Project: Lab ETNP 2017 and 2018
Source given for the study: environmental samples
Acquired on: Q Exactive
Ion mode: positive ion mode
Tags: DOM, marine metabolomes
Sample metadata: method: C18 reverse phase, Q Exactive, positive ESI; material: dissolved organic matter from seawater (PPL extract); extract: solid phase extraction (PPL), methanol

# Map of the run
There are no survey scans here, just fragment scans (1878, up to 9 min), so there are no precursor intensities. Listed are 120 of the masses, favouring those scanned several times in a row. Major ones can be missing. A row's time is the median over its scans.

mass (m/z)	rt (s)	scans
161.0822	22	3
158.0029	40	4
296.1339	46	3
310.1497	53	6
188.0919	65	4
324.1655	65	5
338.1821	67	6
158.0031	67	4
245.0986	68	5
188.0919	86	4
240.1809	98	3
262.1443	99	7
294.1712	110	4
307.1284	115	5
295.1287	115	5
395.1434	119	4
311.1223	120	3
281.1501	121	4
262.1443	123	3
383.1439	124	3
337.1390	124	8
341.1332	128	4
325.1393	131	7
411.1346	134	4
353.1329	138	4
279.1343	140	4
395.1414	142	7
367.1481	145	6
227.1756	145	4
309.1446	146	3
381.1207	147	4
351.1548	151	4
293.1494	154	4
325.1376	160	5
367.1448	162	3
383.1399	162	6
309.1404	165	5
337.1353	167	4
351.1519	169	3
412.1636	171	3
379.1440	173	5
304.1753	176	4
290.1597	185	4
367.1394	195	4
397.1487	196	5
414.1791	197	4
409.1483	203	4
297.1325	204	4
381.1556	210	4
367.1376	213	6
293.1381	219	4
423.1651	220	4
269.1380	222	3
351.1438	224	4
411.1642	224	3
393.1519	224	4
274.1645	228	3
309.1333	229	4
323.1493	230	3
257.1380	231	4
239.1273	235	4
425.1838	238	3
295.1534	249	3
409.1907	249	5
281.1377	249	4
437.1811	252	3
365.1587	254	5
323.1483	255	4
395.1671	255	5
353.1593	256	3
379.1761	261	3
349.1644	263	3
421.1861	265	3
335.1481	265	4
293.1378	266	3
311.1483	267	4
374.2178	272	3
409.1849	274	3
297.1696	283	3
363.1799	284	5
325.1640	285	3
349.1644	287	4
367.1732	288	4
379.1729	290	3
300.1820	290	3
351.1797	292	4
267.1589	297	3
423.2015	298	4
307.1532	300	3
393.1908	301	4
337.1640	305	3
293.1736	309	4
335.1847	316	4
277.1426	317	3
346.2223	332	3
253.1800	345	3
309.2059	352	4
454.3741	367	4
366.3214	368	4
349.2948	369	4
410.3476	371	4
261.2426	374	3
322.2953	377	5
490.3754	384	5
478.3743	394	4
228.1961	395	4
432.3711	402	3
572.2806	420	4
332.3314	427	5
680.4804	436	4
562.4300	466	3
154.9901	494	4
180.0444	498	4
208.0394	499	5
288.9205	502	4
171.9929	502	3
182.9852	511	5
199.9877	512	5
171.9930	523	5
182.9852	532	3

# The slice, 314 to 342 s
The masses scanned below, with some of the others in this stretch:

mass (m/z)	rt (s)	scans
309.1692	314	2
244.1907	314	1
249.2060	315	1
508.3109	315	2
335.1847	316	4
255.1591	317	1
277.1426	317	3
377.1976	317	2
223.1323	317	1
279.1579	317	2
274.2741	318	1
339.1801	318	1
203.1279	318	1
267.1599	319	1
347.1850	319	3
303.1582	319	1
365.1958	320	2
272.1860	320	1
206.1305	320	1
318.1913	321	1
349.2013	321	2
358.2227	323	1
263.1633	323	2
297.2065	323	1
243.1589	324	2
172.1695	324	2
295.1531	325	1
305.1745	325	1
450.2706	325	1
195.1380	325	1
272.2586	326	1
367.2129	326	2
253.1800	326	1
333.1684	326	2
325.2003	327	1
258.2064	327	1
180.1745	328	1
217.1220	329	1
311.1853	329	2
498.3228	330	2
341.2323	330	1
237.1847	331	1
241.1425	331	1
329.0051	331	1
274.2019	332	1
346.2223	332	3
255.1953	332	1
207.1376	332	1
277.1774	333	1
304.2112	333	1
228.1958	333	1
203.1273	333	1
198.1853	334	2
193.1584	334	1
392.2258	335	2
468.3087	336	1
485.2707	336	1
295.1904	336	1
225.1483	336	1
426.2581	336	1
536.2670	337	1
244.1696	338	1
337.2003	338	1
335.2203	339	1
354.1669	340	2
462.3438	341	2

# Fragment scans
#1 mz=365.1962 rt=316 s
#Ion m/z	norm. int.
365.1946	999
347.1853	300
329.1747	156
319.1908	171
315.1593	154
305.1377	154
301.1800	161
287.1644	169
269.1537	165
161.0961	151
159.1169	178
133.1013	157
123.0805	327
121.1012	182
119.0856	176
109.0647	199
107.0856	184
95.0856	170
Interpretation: Ion formula C20H29O6+; adduct and structure open. (p = 1.00).
Peak formulas, by exact mass:
  95.0856: C7H11+
  107.0856: C8H11+
  109.0647: C7H9O+
  119.0856: C9H11+
  133.1013: C10H13+
  159.1169: C12H15+
  161.0961: C11H13O+
  269.1537: C18H21O2+
  287.1644: C18H23O3+ loss of C2H6O3
  301.1800: C19H25O3+ loss of CH2O2 + H2O
  305.1377: C17H21O5+ loss of C3H8O
  315.1593: C19H23O4+
  319.1908: C19H27O4+ loss of CH2O2
  329.1747: C20H25O4+ loss of 2 H2O
  347.1853: C20H27O5+ loss of H2O
  365.1946: C20H29O6+ (precursor)

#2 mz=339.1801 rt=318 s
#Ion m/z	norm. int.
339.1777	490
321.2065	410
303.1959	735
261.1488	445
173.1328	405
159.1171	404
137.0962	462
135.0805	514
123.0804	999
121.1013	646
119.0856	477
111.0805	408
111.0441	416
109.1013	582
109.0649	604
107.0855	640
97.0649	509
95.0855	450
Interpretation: Ion formula probably C18H27O6+. (p = 0.57).
Peak formulas, by exact mass:
  95.0855: C7H11+
  97.0649: C6H9O+
  107.0855: C8H11+
  109.0649: C7H9O+
  109.1013: C8H13+
  111.0441: C6H7O2+
  111.0805: C7H11O+
  119.0856: C9H11+
  135.0805: C9H11O+
  137.0962: C9H13O+
  159.1171: C12H15+ loss of C6H12O6
  173.1328: C13H17+ loss of C5H10O6
  261.1488: C16H21O3+ loss of C2H6O3
  339.1777: C18H27O6+ (precursor)

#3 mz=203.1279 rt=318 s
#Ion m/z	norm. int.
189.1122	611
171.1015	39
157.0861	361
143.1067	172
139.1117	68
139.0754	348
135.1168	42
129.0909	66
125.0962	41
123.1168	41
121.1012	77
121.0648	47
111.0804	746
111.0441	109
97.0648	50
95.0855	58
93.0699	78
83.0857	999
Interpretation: Likely formula C10H18O4 ([M+H]+, ion C10H19O4+). (p = 0.98).
Peak formulas, by exact mass:
  83.0857: C6H11+ loss of C4H8O4
  93.0699: C7H9+
  95.0855: C7H11+ loss of C3H8O4
  97.0648: C6H9O+ loss of C4H10O3
  111.0441: C6H7O2+
  111.0804: C7H11O+ loss of C3H8O3
  121.0648: C8H9O+
  123.1168: C9H15+ loss of CH4O4
  125.0962: C8H13O+ loss of C2H6O3
  129.0909: C7H13O2+ loss of C3H6O2
  139.0754: C8H11O2+
  139.1117: C9H15O+ loss of CH2O2 + H2O
  143.1067: C8H15O2+ loss of C2H4O2
  157.0861: C8H13O3+ loss of C2H6O
  189.1122: C9H17O4+ loss of CH2
Possible structures for C10H18O4 [M+H]+ (probability):
  8-ethoxy-8-oxooctanoic acid, CCOC(=O)CCCCCCC(=O)O: 0.18
  Dimethyl suberate, COC(=O)CCCCCCC(=O)OC: 0.13
  Sebacic acid, O=C(O)CCCCCCCCC(=O)O: 0.09
  COC(=O)CCCCCCCC(=O)O: 0.08
  none of these: 0.52

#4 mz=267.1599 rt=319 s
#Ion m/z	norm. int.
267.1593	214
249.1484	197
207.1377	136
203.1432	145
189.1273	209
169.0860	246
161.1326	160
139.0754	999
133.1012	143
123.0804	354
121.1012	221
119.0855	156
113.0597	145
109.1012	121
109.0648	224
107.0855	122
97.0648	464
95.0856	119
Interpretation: Ion formula C15H23O4+; adduct and structure open. (p = 1.00).
Peak formulas, by exact mass:
  95.0856: C7H11+ loss of C8H12O4
  97.0648: C6H9O+ loss of C9H14O3
  107.0855: C8H11+ loss of C7H12O4
  109.0648: C7H9O+ loss of C8H14O3
  109.1012: C8H13+ loss of C7H10O4
  113.0597: C6H9O2+ loss of C9H14O2
  119.0855: C9H11+ loss of C6H12O4
  133.1012: C10H13+ loss of C5H10O4
  139.0754: C8H11O2+ loss of C7H12O2
  161.1326: C12H17+ loss of C3H6O4
  169.0860: C9H13O3+ loss of C6H10O
  189.1273: C13H17O+ loss of C2H6O3
  203.1432: C14H19O+ loss of CH2O2 + H2O
  207.1377: C13H19O2+ loss of C2H4O2
  249.1484: C15H21O3+ loss of H2O
  267.1593: C15H23O4+ (precursor)

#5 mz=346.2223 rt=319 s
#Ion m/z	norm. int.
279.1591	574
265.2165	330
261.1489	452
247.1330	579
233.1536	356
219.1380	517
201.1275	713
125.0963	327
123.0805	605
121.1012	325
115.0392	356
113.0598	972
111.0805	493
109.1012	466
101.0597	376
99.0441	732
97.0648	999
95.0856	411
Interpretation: Ion formula probably C17H32NO6+. (p = 0.76).
Peak formulas, by exact mass:
  95.0856: C7H11+
  97.0648: C6H9O+
  99.0441: C5H7O2+
  101.0597: C5H9O2+
  109.1012: C8H13+
  111.0805: C7H11O+
  113.0598: C6H9O2+
  115.0392: C5H7O3+
  125.0963: C8H13O+
  201.1275: C14H17O+
  219.1380: C14H19O2+
  233.1536: C15H21O2+
  247.1330: C15H19O3+
  261.1489: C16H21O3+
  279.1591: C16H23O4+

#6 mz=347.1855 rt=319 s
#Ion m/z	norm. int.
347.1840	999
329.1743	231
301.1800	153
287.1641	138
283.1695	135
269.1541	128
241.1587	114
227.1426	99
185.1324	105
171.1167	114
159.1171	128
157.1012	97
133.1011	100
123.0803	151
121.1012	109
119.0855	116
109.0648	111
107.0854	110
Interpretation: Ion formula C20H27O5+; adduct and structure open. (p = 0.99).
Peak formulas, by exact mass:
  107.0854: C8H11+
  109.0648: C7H9O+
  119.0855: C9H11+
  133.1011: C10H13+
  157.1012: C12H13+ loss of C8H14O5
  159.1171: C12H15+ loss of C8H12O5
  171.1167: C13H15+ loss of C7H12O5
  185.1324: C14H17+ loss of C6H10O5
  227.1426: C16H19O+ loss of C4H8O4
  241.1587: C17H21O+ loss of C3H6O4
  269.1541: C18H21O2+ loss of C2H6O3
  283.1695: C19H23O2+ loss of CH2O2 + H2O
  287.1641: C18H23O3+ loss of C2H4O2
  301.1800: C19H25O3+ loss of CH2O2
  329.1743: C20H25O4+ loss of H2O
  347.1840: C20H27O5+ (precursor)

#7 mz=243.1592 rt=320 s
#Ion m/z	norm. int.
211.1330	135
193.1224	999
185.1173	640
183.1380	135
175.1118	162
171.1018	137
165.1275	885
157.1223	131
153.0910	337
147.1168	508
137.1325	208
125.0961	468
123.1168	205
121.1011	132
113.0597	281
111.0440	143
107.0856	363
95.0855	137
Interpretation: Ion formula C13H23O4+; adduct and structure open. (p = 1.00).
Peak formulas, by exact mass:
  95.0855: C7H11+ loss of C6H12O4
  107.0856: C8H11+ loss of C5H12O4
  111.0440: C6H7O2+ loss of C7H16O2
  113.0597: C6H9O2+ loss of C7H14O2
  123.1168: C9H15+ loss of C4H8O4
  125.0961: C8H13O+ loss of C5H10O3
  137.1325: C10H17+ loss of C3H6O4
  147.1168: C11H15+
  153.0910: C9H13O2+ loss of C4H10O2
  157.1223: C9H17O2+ loss of C4H6O2
  165.1275: C11H17O+ loss of C2H6O3
  171.1018: C9H15O3+ loss of C4H8O
  175.1118: C12H15O+
  183.1380: C11H19O2+ loss of C2H4O2
  185.1173: C10H17O3+ loss of C3H6O
  193.1224: C12H17O2+
  211.1330: C12H19O3+ loss of CH4O

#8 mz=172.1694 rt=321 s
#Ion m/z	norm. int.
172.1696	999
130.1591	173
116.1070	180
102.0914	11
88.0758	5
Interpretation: Likely formula C10H21NO ([M+H]+, ion C10H22NO+). (p = 0.95).
Peak formulas, by exact mass:
  102.0914: C5H12NO+ loss of C5H10
  116.1070: C6H14NO+ loss of C4H8
  130.1591: C8H20N+ loss of C2H2O
  172.1696: C10H22NO+ (precursor)
Possible structures for C10H21NO [M+H]+ (probability):
  N,N-Dibutylacetamide, CCCCN(CCCC)C(C)=O: 0.26
  N-pentylpentanamide, CCCCCNC(=O)CCCC: 0.21
  N-octylacetamide, CCCCCCCCNC(C)=O: 0.03
  none of these: 0.50

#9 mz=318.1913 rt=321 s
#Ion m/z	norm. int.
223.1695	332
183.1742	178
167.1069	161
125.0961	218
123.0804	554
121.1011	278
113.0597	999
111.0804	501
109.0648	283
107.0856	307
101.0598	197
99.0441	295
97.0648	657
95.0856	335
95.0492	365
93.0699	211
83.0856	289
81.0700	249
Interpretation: Likely formula C15H24O6 ([M+NH4]+, ion C15H28NO6+). (p = 0.87).
Peak formulas, by exact mass:
  81.0700: C6H9+
  83.0856: C6H11+
  93.0699: C7H9+
  95.0492: C6H7O+
  95.0856: C7H11+
  97.0648: C6H9O+
  99.0441: C5H7O2+
  101.0598: C5H9O2+
  107.0856: C8H11+
  109.0648: C7H9O+
  111.0804: C7H11O+
  113.0597: C6H9O2+
  125.0961: C8H13O+ loss of C7H15NO5
  167.1069: C10H15O2+ loss of C5H13NO4
  183.1742: C12H23O+ loss of C3H5NO5
  223.1695: C14H23O2+ loss of CH5NO4

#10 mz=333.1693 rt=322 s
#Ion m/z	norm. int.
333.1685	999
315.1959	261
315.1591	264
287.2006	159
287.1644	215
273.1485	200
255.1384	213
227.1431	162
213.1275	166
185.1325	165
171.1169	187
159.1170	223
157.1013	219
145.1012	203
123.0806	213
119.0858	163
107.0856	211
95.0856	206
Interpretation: Ion formula C19H25O5+; adduct and structure open. This scan alone may not settle the call. (p = 0.96).
Peak formulas, by exact mass:
  95.0856: C7H11+
  107.0856: C8H11+
  119.0858: C9H11+
  145.1012: C11H13+ loss of C8H12O5
  157.1013: C12H13+ loss of C7H12O5
  159.1170: C12H15+ loss of C7H10O5
  171.1169: C13H15+ loss of C6H10O5
  185.1325: C14H17+ loss of C5H8O5
  213.1275: C15H17O+ loss of C4H8O4
  227.1431: C16H19O+ loss of C3H6O4
  255.1384: C17H19O2+ loss of C2H6O3
  273.1485: C17H21O3+ loss of C2H4O2
  287.1644: C18H23O3+ loss of CH2O2
  315.1591: C19H23O4+ loss of H2O
  333.1685: C19H25O5+ (precursor)

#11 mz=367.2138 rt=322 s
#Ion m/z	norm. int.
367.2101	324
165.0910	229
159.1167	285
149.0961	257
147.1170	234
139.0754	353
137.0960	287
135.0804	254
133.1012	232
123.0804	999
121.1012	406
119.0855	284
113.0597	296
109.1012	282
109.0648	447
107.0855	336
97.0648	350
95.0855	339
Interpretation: Ion formula probably C20H31O6+. (p = 0.82).
Peak formulas, by exact mass:
  95.0855: C7H11+
  97.0648: C6H9O+
  107.0855: C8H11+
  109.0648: C7H9O+
  109.1012: C8H13+
  113.0597: C6H9O2+
  119.0855: C9H11+
  133.1012: C10H13+
  135.0804: C9H11O+
  137.0960: C9H13O+
  139.0754: C8H11O2+
  147.1170: C11H15+
  149.0961: C10H13O+
  159.1167: C12H15+
  165.0910: C10H13O2+
  367.2101: C20H31O6+ (precursor)

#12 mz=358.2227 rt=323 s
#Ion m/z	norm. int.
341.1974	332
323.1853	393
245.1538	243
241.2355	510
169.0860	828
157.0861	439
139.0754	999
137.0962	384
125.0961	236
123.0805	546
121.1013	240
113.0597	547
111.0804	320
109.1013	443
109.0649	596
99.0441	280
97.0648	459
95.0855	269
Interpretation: Ion formula C18H32NO6+; adduct and structure open. (p = 1.00).
Peak formulas, by exact mass:
  95.0855: C7H11+
  97.0648: C6H9O+
  99.0441: C5H7O2+
  109.0649: C7H9O+
  109.1013: C8H13+
  111.0804: C7H11O+
  113.0597: C6H9O2+
  125.0961: C8H13O+
  137.0962: C9H13O+
  139.0754: C8H11O2+
  157.0861: C8H13O3+
  169.0860: C9H13O3+ loss of C9H19NO3
  245.1538: C16H21O2+
  323.1853: C18H27O5+ loss of H2O + NH3
  341.1974: C18H29O6+ loss of NH3

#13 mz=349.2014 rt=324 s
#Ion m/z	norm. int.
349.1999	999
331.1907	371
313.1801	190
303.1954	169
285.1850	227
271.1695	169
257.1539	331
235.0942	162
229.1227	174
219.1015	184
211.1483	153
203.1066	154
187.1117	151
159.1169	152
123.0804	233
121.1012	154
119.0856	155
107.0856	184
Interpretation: Ion formula C20H29O5+; adduct and structure open. (p = 1.00).
Peak formulas, by exact mass:
  107.0856: C8H11+
  119.0856: C9H11+
  159.1169: C12H15+ loss of C8H14O5
  187.1117: C13H15O+ loss of C7H14O4
  203.1066: C13H15O2+ loss of C7H14O3
  211.1483: C16H19+ loss of C4H10O5
  219.1015: C13H15O3+ loss of C7H14O2
  229.1227: C15H17O2+ loss of C5H12O3
  257.1539: C17H21O2+ loss of C3H8O3
  271.1695: C18H23O2+ loss of C2H6O3
  285.1850: C19H25O2+ loss of CH2O2 + H2O
  303.1954: C19H27O3+ loss of CH2O2
  313.1801: C20H25O3+ loss of 2 H2O
  331.1907: C20H27O4+ loss of H2O
  349.1999: C20H29O5+ (precursor)

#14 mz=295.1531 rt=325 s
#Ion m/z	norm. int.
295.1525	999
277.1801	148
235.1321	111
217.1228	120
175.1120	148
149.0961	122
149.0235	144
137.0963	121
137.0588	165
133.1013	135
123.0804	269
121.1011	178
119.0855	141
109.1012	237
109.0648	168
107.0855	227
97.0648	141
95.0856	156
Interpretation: Ion formula probably C16H23O5+. This scan alone may not settle the call. (p = 0.62).
Peak formulas, by exact mass:
  95.0856: C7H11+
  97.0648: C6H9O+ loss of C10H14O4
  107.0855: C8H11+ loss of C8H12O5
  109.0648: C7H9O+ loss of C9H14O4
  109.1012: C8H13+ loss of C8H10O5
  119.0855: C9H11+ loss of C7H12O5
  133.1013: C10H13+ loss of C6H10O5
  137.0588: C8H9O2+ loss of C8H14O3
  137.0963: C9H13O+ loss of C7H10O4
  149.0235: C8H5O3+ loss of C8H18O2
  149.0961: C10H13O+ loss of C6H10O4
  175.1120: C12H15O+ loss of C4H8O4
  217.1228: C14H17O2+ loss of C2H6O3
  235.1321: C14H19O3+ loss of C2H4O2
  295.1525: C16H23O5+ (precursor)

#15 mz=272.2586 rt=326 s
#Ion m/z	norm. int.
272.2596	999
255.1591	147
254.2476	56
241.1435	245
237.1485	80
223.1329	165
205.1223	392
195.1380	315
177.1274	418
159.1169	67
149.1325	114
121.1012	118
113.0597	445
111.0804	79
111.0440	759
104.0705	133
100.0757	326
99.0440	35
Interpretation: Ion formula C16H34NO2+; adduct and structure open.

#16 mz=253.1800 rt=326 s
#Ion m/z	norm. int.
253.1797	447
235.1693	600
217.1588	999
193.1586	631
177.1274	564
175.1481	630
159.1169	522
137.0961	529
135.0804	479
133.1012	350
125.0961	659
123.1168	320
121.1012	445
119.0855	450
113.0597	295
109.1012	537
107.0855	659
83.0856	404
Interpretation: Ion formula C15H25O3+; adduct and structure open. (p = 1.00).
Peak formulas, by exact mass:
  83.0856: C6H11+ loss of C9H14O3
  107.0855: C8H11+ loss of C7H14O3
  109.1012: C8H13+ loss of C7H12O3
  113.0597: C6H9O2+ loss of C9H16O
  119.0855: C9H11+ loss of C6H14O3
  123.1168: C9H15+ loss of C6H10O3
  125.0961: C8H13O+ loss of C7H12O2
  133.1012: C10H13+ loss of C5H12O3
  135.0804: C9H11O+ loss of C6H14O2
  137.0961: C9H13O+ loss of C6H12O2
  159.1169: C12H15+
  175.1481: C13H19+ loss of C2H6O3
  177.1274: C12H17O+ loss of C3H8O2
  193.1586: C13H21O+ loss of C2H4O2
  217.1588: C15H21O+ loss of 2 H2O
  235.1693: C15H23O2+ loss of H2O
  253.1797: C15H25O3+ (precursor)

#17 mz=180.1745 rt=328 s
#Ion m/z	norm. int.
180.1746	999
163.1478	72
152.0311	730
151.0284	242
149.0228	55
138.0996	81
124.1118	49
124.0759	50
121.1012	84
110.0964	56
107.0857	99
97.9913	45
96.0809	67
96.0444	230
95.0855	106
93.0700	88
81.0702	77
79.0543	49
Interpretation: Ion formula probably C12H22N+. Possibly formed in the source.

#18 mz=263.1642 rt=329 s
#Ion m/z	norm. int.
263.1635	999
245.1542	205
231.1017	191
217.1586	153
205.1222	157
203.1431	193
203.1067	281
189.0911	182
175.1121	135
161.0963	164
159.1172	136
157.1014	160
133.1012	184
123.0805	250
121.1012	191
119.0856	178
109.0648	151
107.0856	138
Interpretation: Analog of Damsin (C=C1C(=O)OC2C1CCC(C)C1CCC(=O)C12C); mass difference +14.0157, +CH2. So [M+H]+ of C16H22O3. The formula is firmer than the structure.
Peak formulas, by exact mass:
  107.0856: C8H11+ loss of C8H12O3
  109.0648: C7H9O+ loss of C9H14O2
  119.0856: C9H11+ loss of C7H12O3
  133.1012: C10H13+ loss of C6H10O3
  157.1014: C12H13+ loss of C4H10O3
  159.1172: C12H15+ loss of C4H8O3
  161.0963: C11H13O+ loss of C5H10O2
  175.1121: C12H15O+ loss of C4H8O2
  189.0911: C12H13O2+ loss of C4H10O
  203.1067: C13H15O2+ loss of C3H8O
  203.1431: C14H19O+ loss of C2H4O2
  205.1222: C13H17O2+ loss of C3H6O
  217.1586: C15H21O+ loss of CH2O2
  245.1542: C16H21O2+ loss of H2O
  263.1635: C16H23O3+ (precursor)

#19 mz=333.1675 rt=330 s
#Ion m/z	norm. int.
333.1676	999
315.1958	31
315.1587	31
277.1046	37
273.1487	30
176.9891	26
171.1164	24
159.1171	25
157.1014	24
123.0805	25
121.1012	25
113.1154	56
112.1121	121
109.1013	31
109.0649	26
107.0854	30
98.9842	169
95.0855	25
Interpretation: Ion formula probably C17H26NaO5+. (p = 0.79).
Peak formulas, by exact mass:
  95.0855: C7H11+
  107.0854: C8H11+
  109.0649: C7H9O+
  109.1013: C8H13+
  157.1014: C12H13+
  159.1171: C12H15+ loss of C5H11NaO5
  171.1164: C13H15+
  273.1487: C17H21O3+
  277.1046: C13H18NaO5+ loss of C4H8
  333.1676: C17H26NaO5+ (precursor)

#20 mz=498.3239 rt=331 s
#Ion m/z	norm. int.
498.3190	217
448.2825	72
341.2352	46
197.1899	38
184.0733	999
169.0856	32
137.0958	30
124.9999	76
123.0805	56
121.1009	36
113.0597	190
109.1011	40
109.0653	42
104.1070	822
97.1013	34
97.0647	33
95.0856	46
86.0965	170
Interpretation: By mass alone: 113.0597 C6H9O2+, 104.1070 C5H14NO+, 86.0965 C5H12N+. Possible markers: 104.1070 (choline). No confident formula. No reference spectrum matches.

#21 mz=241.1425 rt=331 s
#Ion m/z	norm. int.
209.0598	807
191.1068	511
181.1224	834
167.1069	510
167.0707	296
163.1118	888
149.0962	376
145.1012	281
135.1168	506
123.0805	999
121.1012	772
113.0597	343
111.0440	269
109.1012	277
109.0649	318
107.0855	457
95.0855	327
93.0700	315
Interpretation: Ion formula C13H21O4+; adduct and structure open. (p = 1.00).
Peak formulas, by exact mass:
  93.0700: C7H9+ loss of C6H12O4
  95.0855: C7H11+ loss of C6H10O4
  107.0855: C8H11+ loss of C5H10O4
  109.0649: C7H9O+ loss of C6H12O3
  109.1012: C8H13+ loss of C5H8O4
  111.0440: C6H7O2+ loss of C7H14O2
  113.0597: C6H9O2+ loss of C7H12O2
  135.1168: C10H15+ loss of C3H6O4
  145.1012: C11H13+
  149.0962: C10H13O+ loss of C3H8O3
  163.1118: C11H15O+ loss of C2H6O3
  167.0707: C9H11O3+ loss of C4H10O
  167.1069: C10H15O2+ loss of C3H6O2
  181.1224: C11H17O2+ loss of C2H4O2
  191.1068: C12H15O2+

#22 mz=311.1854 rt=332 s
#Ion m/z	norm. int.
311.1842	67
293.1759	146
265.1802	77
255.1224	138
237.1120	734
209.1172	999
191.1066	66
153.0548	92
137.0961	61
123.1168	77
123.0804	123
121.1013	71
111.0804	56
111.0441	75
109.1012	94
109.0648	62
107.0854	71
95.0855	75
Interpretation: Ion formula C17H27O5+; adduct and structure open. (p = 0.94).
Peak formulas, by exact mass:
  95.0855: C7H11+
  107.0854: C8H11+
  109.0648: C7H9O+
  109.1012: C8H13+
  111.0441: C6H7O2+
  111.0804: C7H11O+
  123.1168: C9H15+ loss of C8H12O5
  137.0961: C9H13O+ loss of C8H14O4
  153.0548: C8H9O3+ loss of C9H18O2
  191.1066: C12H15O2+ loss of C5H12O3
  209.1172: C12H17O3+ loss of C5H10O2
  237.1120: C13H17O4+ loss of C4H10O
  255.1224: C13H19O5+ loss of C4H8
  265.1802: C16H25O3+ loss of CH2O2
  293.1759: C17H25O4+ loss of H2O
  311.1842: C17H27O5+ (precursor)

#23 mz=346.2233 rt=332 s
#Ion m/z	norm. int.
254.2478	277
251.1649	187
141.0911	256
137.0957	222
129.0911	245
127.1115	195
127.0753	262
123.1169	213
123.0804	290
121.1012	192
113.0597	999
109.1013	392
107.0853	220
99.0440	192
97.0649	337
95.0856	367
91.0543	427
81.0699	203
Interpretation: Ion formula C17H32NO6+; adduct and structure open. (p = 0.98).
Peak formulas, by exact mass:
  81.0699: C6H9+
  91.0543: C7H7+
  95.0856: C7H11+
  97.0649: C6H9O+
  99.0440: C5H7O2+
  107.0853: C8H11+
  109.1013: C8H13+
  113.0597: C6H9O2+
  123.1169: C9H15+
  127.0753: C7H11O2+
  127.1115: C8H15O+
  129.0911: C7H13O2+
  137.0957: C9H13O+
  141.0911: C8H13O2+
  251.1649: C15H23O3+

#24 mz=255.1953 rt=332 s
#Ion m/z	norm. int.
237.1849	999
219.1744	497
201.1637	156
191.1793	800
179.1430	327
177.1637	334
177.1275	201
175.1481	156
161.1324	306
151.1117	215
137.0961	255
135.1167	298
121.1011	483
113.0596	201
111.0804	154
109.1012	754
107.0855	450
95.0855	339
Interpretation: Ion formula C15H27O3+; adduct and structure open. (p = 1.00).
Peak formulas, by exact mass:
  95.0855: C7H11+ loss of C8H16O3
  107.0855: C8H11+ loss of C7H16O3
  109.1012: C8H13+ loss of C7H14O3
  111.0804: C7H11O+ loss of C8H16O2
  113.0596: C6H9O2+ loss of C9H18O
  135.1167: C10H15+ loss of C5H12O3
  137.0961: C9H13O+ loss of C6H14O2
  151.1117: C10H15O+ loss of C5H12O2
  161.1324: C12H17+
  175.1481: C13H19+
  177.1275: C12H17O+
  177.1637: C13H21+ loss of C2H6O3
  179.1430: C12H19O+ loss of C3H8O2
  191.1793: C14H23+ loss of CH2O2 + H2O
  201.1637: C15H21+ loss of 3 H2O
  219.1744: C15H23O+ loss of 2 H2O
  237.1849: C15H25O2+ loss of H2O

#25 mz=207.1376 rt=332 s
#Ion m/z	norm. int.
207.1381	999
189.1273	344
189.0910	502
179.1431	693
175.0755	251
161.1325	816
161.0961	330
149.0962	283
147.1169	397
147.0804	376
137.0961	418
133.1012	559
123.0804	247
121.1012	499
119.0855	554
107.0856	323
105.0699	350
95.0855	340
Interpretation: Ion formula C13H19O2+; adduct and structure open. (p = 1.00).
Peak formulas, by exact mass:
  95.0855: C7H11+ loss of C6H8O2
  105.0699: C8H9+ loss of C5H10O2
  107.0856: C8H11+ loss of C5H8O2
  119.0855: C9H11+ loss of C4H8O2
  133.1012: C10H13+ loss of C3H6O2
  137.0961: C9H13O+ loss of C4H6O
  147.0804: C10H11O+ loss of C3H8O
  147.1169: C11H15+ loss of C2H4O2
  149.0962: C10H13O+ loss of C3H6O
  161.0961: C11H13O+ loss of C2H6O
  161.1325: C12H17+ loss of CH2O2
  179.1431: C12H19O+ loss of CO
  189.1273: C13H17O+ loss of H2O
  207.1381: C13H19O2+ (precursor)

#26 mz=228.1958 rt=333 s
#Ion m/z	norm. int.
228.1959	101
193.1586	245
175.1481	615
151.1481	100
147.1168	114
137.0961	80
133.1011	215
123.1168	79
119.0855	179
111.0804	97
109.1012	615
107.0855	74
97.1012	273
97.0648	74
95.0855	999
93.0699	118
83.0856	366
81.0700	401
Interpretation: Ion formula C13H26NO2+; adduct and structure open. (p = 1.00). Class: Fatty Acyls.
Peak formulas, by exact mass:
  81.0700: C6H9+ loss of C7H17NO2
  83.0856: C6H11+ loss of C7H15NO2
  93.0699: C7H9+
  95.0855: C7H11+ loss of C6H15NO2
  97.0648: C6H9O+ loss of C7H17NO
  97.1012: C7H13+ loss of C6H13NO2
  107.0855: C8H11+
  109.1012: C8H13+ loss of C5H13NO2
  111.0804: C7H11O+ loss of C6H15NO
  119.0855: C9H11+
  123.1168: C9H15+ loss of C4H11NO2
  133.1011: C10H13+
  147.1168: C11H15+
  151.1481: C11H19+ loss of C2H7NO2
  175.1481: C13H19+ loss of 2 H2O + NH3
  193.1586: C13H21O+ loss of H2O + NH3
  228.1959: C13H26NO2+ (precursor)

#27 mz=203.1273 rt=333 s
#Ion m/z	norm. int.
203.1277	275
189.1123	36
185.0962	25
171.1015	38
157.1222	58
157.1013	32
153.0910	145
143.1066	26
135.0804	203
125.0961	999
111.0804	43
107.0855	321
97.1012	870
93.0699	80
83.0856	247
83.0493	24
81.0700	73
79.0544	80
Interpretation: Ion formula C10H19O4+; adduct and structure open. Possibly formed in the source. (p = 1.00).
Peak formulas, by exact mass:
  79.0544: C6H7+
  81.0700: C6H9+ loss of C4H10O4
  83.0856: C6H11+ loss of C4H8O4
  93.0699: C7H9+
  97.1012: C7H13+ loss of C3H6O4
  107.0855: C8H11+
  111.0804: C7H11O+ loss of C3H8O3
  125.0961: C8H13O+ loss of C2H6O3
  135.0804: C9H11O+
  153.0910: C9H13O2+
  157.1222: C9H17O2+ loss of CH2O2
  203.1277: C10H19O4+ (precursor)

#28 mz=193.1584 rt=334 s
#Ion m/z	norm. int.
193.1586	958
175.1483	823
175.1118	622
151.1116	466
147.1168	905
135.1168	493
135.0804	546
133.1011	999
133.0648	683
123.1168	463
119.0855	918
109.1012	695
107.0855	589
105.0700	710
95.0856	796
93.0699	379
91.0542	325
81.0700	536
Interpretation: Ion formula C13H21O+; adduct and structure open. Possibly formed in the source. (p = 1.00).
Peak formulas, by exact mass:
  81.0700: C6H9+ loss of C7H12O
  91.0542: C7H7+ loss of C6H14O
  93.0699: C7H9+ loss of C6H12O
  95.0856: C7H11+ loss of C6H10O
  105.0700: C8H9+ loss of C5H12O
  107.0855: C8H11+ loss of C5H10O
  109.1012: C8H13+ loss of C5H8O
  119.0855: C9H11+ loss of C4H10O
  123.1168: C9H15+ loss of C4H6O
  133.1011: C10H13+ loss of C3H8O
  135.0804: C9H11O+ loss of C4H10
  135.1168: C10H15+ loss of C3H6O
  147.1168: C11H15+ loss of C2H6O
  151.1116: C10H15O+ loss of C3H6
  175.1483: C13H19+ loss of H2O
  193.1586: C13H21O+ (precursor)

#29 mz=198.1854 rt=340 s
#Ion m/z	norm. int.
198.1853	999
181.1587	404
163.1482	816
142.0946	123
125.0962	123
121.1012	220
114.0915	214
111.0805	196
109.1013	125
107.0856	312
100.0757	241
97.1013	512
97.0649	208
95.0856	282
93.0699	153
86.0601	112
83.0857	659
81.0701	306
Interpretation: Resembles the [M+H-H2O]+ spectrum of 3-hydroxylauric acid (CCCCCCCCCC(O)CC(=O)O, m/z 199.1693); the precursor differs by +HN -O. That gives C12H24NO+. Likely change: O replaced by NH (such as acid to amide). The link is tentative.
Peak formulas, by exact mass:
  81.0701: C6H9+ loss of C6H15NO
  83.0857: C6H11+ loss of C6H13NO
  86.0601: C4H8NO+ loss of C8H16
  93.0699: C7H9+
  95.0856: C7H11+ loss of C5H13NO
  97.0649: C6H9O+ loss of C6H15N
  97.1013: C7H13+ loss of C5H11NO
  100.0757: C5H10NO+ loss of C7H14
  107.0856: C8H11+
  109.1013: C8H13+ loss of C4H11NO
  111.0805: C7H11O+ loss of C5H13N
  114.0915: C6H12NO+ loss of C6H12
  125.0962: C8H13O+ loss of C4H11N
  163.1482: C12H19+ loss of H2O + NH3
  181.1587: C12H21O+ loss of NH3
  198.1853: C12H24NO+ (precursor)

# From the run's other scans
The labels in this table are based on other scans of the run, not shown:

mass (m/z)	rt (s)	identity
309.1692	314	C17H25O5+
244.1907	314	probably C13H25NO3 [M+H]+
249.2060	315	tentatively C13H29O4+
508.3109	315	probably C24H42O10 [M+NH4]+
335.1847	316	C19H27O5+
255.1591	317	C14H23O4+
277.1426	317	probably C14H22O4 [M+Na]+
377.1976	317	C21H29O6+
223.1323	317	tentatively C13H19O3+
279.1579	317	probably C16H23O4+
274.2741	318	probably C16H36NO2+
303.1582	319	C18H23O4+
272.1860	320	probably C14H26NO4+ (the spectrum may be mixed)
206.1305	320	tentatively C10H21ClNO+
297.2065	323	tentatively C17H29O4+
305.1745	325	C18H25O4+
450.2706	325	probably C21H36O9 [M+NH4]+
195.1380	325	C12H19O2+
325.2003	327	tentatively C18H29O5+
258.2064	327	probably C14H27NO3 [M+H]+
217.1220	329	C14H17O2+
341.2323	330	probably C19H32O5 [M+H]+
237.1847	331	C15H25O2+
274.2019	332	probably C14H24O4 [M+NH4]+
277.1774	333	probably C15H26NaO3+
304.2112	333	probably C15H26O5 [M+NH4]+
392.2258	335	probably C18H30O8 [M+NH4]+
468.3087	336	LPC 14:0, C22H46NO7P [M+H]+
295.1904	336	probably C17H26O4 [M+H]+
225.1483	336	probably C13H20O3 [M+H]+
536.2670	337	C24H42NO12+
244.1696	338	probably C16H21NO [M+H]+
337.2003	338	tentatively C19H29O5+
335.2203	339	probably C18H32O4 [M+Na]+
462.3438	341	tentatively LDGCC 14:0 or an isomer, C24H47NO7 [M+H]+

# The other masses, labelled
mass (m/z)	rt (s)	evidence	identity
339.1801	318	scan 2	tentatively C18H27O6+
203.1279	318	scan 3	probably C10H18O4 [M+H]+
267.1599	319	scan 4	C15H23O4+
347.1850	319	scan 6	C20H27O5+
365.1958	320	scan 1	C20H29O6+
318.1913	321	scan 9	probably C15H24O6 [M+NH4]+
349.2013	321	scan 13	C20H29O5+
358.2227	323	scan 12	C18H32NO6+
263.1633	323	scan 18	probably C16H22O3 [M+H]+
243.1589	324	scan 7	C13H23O4+
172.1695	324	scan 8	probably C10H21NO [M+H]+
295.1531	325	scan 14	tentatively C16H23O5+
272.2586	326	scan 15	probably C16H34NO2+
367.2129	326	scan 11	tentatively C20H31O6+
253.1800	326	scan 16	C15H25O3+
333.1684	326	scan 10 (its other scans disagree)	probably C19H25O5+
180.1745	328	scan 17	tentatively C12H22N+
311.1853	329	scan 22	C17H27O5+
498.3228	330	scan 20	unknown
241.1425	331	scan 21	C13H21O4+
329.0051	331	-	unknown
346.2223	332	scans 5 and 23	tentatively C17H32NO6+
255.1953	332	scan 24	C15H27O3+
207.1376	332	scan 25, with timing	probably [M+H-H2O]+ of the molecule that gives 225.1483 (C13H20O3)
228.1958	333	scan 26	C13H26NO2+
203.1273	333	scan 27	C10H19O4+
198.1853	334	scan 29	C12H24NO+
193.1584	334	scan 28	C13H21O+
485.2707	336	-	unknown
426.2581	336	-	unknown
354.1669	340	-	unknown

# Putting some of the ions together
- At 336 s, 2 masses probably come from one molecule, C13H20O3: 225.1483 [M+H]+ and 207.1376 [M+H-H2O]+.